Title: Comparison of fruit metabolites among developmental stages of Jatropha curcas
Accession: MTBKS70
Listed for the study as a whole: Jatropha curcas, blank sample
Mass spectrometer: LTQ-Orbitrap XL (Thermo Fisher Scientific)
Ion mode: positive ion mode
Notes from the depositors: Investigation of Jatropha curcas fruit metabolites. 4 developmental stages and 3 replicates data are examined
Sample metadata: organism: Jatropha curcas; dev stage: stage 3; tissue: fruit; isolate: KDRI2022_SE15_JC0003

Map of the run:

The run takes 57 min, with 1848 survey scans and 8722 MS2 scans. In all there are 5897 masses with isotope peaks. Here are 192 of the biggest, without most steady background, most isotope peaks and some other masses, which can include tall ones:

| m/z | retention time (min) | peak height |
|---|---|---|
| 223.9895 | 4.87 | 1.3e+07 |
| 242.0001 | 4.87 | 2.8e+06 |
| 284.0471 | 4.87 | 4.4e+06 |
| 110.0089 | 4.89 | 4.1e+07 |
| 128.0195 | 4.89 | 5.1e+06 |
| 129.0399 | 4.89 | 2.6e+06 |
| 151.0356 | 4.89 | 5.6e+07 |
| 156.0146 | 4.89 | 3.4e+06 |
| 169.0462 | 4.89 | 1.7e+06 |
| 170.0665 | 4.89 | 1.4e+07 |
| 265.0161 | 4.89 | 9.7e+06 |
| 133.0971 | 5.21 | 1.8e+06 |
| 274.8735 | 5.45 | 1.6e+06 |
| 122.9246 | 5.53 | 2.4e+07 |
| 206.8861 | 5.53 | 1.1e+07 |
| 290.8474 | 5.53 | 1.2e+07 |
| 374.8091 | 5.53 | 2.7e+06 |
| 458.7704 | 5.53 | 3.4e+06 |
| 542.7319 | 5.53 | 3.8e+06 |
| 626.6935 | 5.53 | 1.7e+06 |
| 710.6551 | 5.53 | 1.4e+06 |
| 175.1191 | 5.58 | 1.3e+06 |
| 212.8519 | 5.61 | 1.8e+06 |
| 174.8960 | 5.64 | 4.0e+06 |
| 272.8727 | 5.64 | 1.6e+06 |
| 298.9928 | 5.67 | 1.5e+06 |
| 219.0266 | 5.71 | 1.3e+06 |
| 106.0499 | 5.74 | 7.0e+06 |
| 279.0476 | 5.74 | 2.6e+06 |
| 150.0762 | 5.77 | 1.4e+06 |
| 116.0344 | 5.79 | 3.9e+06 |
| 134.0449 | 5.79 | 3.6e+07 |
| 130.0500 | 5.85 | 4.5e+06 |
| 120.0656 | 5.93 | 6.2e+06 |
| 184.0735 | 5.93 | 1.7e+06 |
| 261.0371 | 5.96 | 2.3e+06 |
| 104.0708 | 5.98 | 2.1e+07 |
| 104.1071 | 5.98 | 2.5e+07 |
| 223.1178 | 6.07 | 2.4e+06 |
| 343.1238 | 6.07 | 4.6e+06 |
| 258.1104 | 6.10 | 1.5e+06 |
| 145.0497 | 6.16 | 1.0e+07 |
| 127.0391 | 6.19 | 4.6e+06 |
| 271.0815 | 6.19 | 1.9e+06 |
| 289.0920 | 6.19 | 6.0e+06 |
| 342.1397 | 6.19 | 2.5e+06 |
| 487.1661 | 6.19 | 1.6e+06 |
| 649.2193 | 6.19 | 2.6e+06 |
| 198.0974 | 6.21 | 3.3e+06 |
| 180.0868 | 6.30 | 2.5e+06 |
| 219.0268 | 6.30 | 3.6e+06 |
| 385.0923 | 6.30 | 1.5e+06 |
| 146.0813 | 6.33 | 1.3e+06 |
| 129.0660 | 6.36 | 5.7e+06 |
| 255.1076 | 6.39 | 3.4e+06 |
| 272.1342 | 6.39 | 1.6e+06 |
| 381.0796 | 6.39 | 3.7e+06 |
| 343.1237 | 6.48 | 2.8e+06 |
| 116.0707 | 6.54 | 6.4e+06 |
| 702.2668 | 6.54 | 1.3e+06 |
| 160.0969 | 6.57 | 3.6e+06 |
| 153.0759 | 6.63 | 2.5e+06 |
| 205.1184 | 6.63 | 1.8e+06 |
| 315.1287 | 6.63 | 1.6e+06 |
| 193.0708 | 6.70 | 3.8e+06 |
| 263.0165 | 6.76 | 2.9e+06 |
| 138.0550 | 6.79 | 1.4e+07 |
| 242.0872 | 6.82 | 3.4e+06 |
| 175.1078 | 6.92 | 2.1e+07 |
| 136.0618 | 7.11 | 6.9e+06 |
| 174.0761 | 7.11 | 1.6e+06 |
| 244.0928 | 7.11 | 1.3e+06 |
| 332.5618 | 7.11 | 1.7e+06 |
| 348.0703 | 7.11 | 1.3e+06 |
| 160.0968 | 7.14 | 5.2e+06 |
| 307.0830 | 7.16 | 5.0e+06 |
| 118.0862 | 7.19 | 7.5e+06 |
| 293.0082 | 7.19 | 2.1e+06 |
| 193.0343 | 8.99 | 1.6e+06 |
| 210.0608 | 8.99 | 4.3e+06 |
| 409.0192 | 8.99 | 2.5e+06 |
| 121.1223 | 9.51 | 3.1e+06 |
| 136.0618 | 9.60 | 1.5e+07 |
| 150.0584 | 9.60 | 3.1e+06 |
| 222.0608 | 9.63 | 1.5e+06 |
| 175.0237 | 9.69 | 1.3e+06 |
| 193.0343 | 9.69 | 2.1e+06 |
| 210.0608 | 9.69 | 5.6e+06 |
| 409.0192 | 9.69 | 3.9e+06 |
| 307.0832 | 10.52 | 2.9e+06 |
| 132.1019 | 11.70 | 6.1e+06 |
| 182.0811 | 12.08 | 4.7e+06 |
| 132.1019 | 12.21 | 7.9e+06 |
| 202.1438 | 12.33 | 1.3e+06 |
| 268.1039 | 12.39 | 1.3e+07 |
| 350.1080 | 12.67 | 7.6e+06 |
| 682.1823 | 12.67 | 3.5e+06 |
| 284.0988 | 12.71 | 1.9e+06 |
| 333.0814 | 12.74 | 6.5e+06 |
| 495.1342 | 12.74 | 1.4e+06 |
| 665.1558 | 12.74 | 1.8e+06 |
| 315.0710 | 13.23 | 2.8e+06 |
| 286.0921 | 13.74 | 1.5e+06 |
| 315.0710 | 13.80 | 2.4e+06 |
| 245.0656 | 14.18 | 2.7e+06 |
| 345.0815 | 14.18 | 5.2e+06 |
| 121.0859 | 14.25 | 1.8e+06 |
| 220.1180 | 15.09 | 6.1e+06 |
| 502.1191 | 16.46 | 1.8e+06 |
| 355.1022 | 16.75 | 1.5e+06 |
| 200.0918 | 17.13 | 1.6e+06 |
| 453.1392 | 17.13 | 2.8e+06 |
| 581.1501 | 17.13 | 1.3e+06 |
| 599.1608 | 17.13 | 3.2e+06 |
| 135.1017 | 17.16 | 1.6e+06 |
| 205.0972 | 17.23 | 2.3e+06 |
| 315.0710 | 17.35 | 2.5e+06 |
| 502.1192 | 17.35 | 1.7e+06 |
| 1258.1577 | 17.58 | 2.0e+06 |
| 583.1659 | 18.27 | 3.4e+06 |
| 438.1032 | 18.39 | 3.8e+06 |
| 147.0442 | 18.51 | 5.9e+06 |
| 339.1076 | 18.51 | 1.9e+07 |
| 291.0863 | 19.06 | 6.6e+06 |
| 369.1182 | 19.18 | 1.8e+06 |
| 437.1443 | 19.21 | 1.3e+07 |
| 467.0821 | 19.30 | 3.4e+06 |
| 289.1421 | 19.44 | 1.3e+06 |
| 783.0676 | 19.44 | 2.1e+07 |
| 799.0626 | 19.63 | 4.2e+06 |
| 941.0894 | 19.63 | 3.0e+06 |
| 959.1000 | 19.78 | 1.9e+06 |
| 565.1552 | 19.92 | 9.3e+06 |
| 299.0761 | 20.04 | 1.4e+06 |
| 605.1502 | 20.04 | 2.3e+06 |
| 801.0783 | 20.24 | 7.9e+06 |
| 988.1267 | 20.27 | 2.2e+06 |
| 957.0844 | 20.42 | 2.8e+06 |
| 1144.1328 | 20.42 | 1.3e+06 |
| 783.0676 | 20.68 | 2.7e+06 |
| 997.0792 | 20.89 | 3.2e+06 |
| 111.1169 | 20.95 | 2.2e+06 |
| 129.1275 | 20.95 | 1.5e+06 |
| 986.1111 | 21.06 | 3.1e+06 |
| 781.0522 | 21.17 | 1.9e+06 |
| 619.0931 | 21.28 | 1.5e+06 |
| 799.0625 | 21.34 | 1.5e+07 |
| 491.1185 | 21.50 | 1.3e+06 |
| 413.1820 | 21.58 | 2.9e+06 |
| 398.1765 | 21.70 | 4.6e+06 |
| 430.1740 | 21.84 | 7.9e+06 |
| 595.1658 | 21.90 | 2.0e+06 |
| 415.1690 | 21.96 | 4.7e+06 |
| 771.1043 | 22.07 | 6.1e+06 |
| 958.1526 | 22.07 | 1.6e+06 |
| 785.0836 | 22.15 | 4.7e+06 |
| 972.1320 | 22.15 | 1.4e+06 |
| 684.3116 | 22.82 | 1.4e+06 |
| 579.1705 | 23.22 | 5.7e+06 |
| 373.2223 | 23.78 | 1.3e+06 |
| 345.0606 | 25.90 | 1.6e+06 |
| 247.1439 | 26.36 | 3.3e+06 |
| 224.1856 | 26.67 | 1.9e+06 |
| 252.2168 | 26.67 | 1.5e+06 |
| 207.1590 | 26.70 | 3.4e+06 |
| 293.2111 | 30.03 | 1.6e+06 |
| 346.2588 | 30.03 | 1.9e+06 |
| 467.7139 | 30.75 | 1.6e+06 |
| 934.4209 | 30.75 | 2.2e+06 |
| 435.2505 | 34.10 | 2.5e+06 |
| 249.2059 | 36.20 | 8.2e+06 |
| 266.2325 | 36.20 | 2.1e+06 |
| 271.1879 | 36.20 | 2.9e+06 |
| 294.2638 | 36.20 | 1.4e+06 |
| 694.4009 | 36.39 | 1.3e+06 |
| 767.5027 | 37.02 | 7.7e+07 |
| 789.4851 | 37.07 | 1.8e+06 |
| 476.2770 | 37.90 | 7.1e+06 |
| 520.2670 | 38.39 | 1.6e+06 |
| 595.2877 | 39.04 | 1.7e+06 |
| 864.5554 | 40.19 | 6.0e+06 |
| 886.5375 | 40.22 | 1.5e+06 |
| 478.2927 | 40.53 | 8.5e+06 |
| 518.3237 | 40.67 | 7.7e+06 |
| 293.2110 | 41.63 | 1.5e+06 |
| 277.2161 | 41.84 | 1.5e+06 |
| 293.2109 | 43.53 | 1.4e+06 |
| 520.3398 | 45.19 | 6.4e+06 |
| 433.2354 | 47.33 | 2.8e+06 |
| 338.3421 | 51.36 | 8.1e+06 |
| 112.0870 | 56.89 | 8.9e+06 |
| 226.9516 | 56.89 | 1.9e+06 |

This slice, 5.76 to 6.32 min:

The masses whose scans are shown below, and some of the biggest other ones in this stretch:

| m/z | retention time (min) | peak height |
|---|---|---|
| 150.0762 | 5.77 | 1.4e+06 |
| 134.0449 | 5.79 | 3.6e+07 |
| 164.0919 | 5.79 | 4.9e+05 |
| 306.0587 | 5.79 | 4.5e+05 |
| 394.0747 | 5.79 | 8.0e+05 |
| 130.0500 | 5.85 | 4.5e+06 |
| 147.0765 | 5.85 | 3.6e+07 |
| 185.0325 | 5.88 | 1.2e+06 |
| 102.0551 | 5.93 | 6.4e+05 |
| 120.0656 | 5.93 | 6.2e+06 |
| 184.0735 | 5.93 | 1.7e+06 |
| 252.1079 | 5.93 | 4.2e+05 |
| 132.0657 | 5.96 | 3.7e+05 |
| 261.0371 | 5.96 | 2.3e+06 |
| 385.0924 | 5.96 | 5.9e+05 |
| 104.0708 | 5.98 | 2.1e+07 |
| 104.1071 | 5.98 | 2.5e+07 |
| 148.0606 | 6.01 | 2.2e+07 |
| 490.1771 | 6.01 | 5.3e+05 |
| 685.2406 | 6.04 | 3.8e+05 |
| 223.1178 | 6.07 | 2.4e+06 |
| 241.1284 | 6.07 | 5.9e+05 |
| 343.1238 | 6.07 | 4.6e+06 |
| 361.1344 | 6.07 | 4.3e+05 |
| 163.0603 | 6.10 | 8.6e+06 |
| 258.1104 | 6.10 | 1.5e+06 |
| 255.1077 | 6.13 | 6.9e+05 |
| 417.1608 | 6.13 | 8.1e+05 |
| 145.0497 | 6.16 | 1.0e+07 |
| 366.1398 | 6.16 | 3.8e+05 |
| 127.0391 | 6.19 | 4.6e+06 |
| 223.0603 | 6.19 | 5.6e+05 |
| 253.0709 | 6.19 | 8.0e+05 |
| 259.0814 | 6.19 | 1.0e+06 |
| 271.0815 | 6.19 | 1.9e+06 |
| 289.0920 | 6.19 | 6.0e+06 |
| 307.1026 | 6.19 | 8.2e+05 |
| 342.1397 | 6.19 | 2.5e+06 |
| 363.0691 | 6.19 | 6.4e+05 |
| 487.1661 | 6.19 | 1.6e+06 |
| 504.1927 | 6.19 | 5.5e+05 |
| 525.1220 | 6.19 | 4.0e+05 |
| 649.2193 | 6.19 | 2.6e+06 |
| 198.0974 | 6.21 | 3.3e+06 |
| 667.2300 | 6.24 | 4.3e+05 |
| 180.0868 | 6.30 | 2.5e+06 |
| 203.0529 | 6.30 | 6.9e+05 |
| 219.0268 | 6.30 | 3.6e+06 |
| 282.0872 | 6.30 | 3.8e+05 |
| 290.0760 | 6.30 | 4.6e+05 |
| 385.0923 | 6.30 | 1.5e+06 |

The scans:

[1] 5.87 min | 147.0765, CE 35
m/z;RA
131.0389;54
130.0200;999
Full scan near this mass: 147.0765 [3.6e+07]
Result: Best ion formula, uncertain: C5H11N2O3+. This scan alone may not settle the call. Some main peaks are unassigned, so the spectrum may be mixed.

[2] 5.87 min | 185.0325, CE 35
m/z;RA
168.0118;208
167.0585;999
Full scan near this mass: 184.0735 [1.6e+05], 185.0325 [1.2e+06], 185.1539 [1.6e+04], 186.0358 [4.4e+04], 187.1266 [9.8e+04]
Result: The ion is C5H10KN2O3+. Another ion of the same compound would help confirm this. Some main peaks are unassigned, so the spectrum may be mixed.

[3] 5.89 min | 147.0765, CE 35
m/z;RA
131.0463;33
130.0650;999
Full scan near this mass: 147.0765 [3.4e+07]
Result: Best ion formula, uncertain: C5H11N2O3+. This scan alone may not settle the call. Some main peaks are unassigned, so the spectrum may be mixed.

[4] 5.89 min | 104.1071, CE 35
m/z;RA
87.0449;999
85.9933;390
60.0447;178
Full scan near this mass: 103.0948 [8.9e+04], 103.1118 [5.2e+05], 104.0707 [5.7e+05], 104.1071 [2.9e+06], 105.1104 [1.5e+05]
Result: The ion is C5H14NO+. This scan alone may not settle the call. Some main peaks are unassigned, so the spectrum may be mixed.

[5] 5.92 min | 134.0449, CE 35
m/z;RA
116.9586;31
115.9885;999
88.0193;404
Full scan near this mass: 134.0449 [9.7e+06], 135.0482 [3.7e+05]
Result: Best ion formula, uncertain: C4H8NO4+. This scan alone may not settle the call. Some main peaks are unassigned, so the spectrum may be mixed.

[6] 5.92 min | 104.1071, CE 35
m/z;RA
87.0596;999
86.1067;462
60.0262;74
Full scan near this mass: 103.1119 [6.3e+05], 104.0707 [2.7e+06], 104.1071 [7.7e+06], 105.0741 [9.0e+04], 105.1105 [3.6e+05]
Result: Best ion formula, uncertain: C5H14NO+. This scan alone may not settle the call. Some main peaks are unassigned, so the spectrum may be mixed.

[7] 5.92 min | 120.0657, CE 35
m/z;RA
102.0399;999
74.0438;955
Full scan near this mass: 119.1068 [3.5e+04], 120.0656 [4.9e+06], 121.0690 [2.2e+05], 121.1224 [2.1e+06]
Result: Best ion formula, uncertain: C4H10NO3+. This scan alone may not settle the call. Some main peaks are unassigned, so the spectrum may be mixed.

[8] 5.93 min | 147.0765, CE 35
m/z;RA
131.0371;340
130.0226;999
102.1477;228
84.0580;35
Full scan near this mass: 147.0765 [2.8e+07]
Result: Best ion formula, uncertain: C5H11N2O3+. This scan alone may not settle the call. Some main peaks are unassigned, so the spectrum may be mixed.

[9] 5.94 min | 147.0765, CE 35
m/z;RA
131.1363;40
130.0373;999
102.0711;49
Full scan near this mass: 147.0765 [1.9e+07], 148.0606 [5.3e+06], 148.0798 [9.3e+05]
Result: Best ion formula, uncertain: C5H11N2O3+.

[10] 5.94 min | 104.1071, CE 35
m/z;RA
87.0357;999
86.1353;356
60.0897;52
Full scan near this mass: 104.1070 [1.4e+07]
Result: Best ion formula, uncertain: C5H14NO+. This scan alone may not settle the call. Some main peaks are unassigned, so the spectrum may be mixed.

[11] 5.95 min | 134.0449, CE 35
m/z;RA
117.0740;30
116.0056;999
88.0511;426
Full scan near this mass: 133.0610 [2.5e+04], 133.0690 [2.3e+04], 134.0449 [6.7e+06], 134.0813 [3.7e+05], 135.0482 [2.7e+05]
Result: Best ion formula, uncertain: C4H8NO4+. This scan alone may not settle the call. Some main peaks are unassigned, so the spectrum may be mixed.

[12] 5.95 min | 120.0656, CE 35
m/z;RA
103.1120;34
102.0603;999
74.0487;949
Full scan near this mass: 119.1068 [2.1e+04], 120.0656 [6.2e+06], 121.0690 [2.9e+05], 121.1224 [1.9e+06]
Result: Best ion formula, uncertain: C4H10NO3+. Some main peaks are unassigned, so the spectrum may be mixed.

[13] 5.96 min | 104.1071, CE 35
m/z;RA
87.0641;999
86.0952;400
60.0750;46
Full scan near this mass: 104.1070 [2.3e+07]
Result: Best ion formula, uncertain: C5H14NO+. This scan alone may not settle the call. Some main peaks are unassigned, so the spectrum may be mixed.

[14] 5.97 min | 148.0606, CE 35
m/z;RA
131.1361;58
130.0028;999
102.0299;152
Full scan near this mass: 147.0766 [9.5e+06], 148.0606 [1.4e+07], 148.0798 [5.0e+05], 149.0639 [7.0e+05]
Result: The ion is C5H10NO4+. This scan alone may not settle the call. Some main peaks are unassigned, so the spectrum may be mixed.

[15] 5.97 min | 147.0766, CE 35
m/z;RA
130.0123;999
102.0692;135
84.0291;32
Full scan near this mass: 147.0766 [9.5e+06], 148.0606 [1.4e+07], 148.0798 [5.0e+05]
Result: Best ion formula, uncertain: C5H11N2O3+. This scan alone may not settle the call. Some main peaks are unassigned, so the spectrum may be mixed.

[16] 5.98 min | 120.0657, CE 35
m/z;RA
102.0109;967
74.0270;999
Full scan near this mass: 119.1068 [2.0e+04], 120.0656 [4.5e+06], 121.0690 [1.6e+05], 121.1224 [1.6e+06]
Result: Best ion formula, uncertain: C4H10NO3+. Some main peaks are unassigned, so the spectrum may be mixed.

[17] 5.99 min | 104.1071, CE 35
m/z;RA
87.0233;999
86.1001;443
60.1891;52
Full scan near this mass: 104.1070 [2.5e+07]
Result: Best ion formula, uncertain: C5H14NO+. This scan alone may not settle the call. Some main peaks are unassigned, so the spectrum may be mixed.

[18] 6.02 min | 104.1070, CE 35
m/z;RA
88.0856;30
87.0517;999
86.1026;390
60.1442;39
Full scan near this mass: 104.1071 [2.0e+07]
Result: The ion is C5H14NO+. This scan alone may not settle the call. Some main peaks are unassigned, so the spectrum may be mixed.

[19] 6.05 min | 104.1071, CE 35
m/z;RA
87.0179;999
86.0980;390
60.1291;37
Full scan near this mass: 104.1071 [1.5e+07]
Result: Best ion formula, uncertain: C5H14NO+. This scan alone may not settle the call. Some main peaks are unassigned, so the spectrum may be mixed.

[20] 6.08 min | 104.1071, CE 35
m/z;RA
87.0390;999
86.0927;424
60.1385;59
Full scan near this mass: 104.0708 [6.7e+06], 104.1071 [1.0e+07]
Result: Best ion formula, uncertain: C5H14NO+. This scan alone may not settle the call. Some main peaks are unassigned, so the spectrum may be mixed.

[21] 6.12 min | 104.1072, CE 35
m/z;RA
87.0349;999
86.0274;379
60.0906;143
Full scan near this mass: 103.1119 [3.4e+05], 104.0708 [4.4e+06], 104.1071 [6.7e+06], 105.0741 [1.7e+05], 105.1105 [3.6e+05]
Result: Best ion formula, uncertain: C5H14NO+. This scan alone may not settle the call. Some main peaks are unassigned, so the spectrum may be mixed.

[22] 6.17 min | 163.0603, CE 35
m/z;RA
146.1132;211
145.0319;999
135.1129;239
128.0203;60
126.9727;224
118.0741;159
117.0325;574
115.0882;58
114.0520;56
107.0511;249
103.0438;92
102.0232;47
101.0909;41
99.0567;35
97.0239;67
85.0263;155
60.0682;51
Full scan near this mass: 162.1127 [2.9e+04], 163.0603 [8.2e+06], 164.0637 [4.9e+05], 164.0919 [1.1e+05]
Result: Best ion formula, uncertain: C6H11O5+. This spectrum alone may not be enough to confirm it. Some main peaks are unassigned, so the spectrum may be mixed.

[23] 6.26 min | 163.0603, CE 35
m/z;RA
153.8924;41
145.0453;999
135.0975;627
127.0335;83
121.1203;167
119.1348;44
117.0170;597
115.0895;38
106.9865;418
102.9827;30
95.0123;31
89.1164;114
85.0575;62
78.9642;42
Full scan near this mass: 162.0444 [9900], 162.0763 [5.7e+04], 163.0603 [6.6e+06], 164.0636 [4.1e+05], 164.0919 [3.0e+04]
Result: Best ion formula, uncertain: C6H11O5+. Another ion of the same compound would help confirm this. Some main peaks are unassigned, so the spectrum may be mixed.

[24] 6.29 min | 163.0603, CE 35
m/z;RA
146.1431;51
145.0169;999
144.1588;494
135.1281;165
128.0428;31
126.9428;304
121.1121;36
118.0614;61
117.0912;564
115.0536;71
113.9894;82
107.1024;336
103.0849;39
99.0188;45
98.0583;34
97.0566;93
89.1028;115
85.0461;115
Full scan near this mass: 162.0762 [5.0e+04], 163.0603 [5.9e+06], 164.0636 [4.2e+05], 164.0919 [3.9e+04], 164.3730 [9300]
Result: Best ion formula, uncertain: C6H11O5+. Another ion of the same compound would help confirm this. Some main peaks are unassigned, so the spectrum may be mixed.

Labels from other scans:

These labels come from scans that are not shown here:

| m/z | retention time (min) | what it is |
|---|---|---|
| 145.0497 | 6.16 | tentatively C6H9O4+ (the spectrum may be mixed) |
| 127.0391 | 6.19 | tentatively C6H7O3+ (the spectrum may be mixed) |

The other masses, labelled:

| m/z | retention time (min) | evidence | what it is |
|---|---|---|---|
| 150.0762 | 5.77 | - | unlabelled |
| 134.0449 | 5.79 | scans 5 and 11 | tentatively C4H8NO4+ (the spectrum may be mixed) |
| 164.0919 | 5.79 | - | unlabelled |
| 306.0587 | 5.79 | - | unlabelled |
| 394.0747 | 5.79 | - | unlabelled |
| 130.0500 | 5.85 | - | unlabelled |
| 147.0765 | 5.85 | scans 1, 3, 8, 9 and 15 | tentatively C5H11N2O3+ (the spectrum may be mixed) |
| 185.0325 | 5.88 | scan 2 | probably C5H10KN2O3+ (the spectrum may be mixed) |
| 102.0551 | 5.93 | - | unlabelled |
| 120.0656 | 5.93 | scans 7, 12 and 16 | tentatively C4H10NO3+ (the spectrum may be mixed) |
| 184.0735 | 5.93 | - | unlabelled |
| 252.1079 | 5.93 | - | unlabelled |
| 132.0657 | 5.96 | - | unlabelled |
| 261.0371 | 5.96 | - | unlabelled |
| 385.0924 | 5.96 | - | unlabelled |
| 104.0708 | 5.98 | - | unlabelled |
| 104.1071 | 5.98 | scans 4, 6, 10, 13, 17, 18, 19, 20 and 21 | probably C5H14NO+ (the spectrum may be mixed) |
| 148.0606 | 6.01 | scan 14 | probably C5H10NO4+ (the spectrum may be mixed) |
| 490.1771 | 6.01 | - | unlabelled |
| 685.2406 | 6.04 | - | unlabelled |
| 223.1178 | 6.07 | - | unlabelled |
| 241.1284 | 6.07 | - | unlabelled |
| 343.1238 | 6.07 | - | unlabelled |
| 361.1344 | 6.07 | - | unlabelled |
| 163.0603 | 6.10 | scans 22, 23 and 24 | tentatively C6H11O5+ (the spectrum may be mixed) |
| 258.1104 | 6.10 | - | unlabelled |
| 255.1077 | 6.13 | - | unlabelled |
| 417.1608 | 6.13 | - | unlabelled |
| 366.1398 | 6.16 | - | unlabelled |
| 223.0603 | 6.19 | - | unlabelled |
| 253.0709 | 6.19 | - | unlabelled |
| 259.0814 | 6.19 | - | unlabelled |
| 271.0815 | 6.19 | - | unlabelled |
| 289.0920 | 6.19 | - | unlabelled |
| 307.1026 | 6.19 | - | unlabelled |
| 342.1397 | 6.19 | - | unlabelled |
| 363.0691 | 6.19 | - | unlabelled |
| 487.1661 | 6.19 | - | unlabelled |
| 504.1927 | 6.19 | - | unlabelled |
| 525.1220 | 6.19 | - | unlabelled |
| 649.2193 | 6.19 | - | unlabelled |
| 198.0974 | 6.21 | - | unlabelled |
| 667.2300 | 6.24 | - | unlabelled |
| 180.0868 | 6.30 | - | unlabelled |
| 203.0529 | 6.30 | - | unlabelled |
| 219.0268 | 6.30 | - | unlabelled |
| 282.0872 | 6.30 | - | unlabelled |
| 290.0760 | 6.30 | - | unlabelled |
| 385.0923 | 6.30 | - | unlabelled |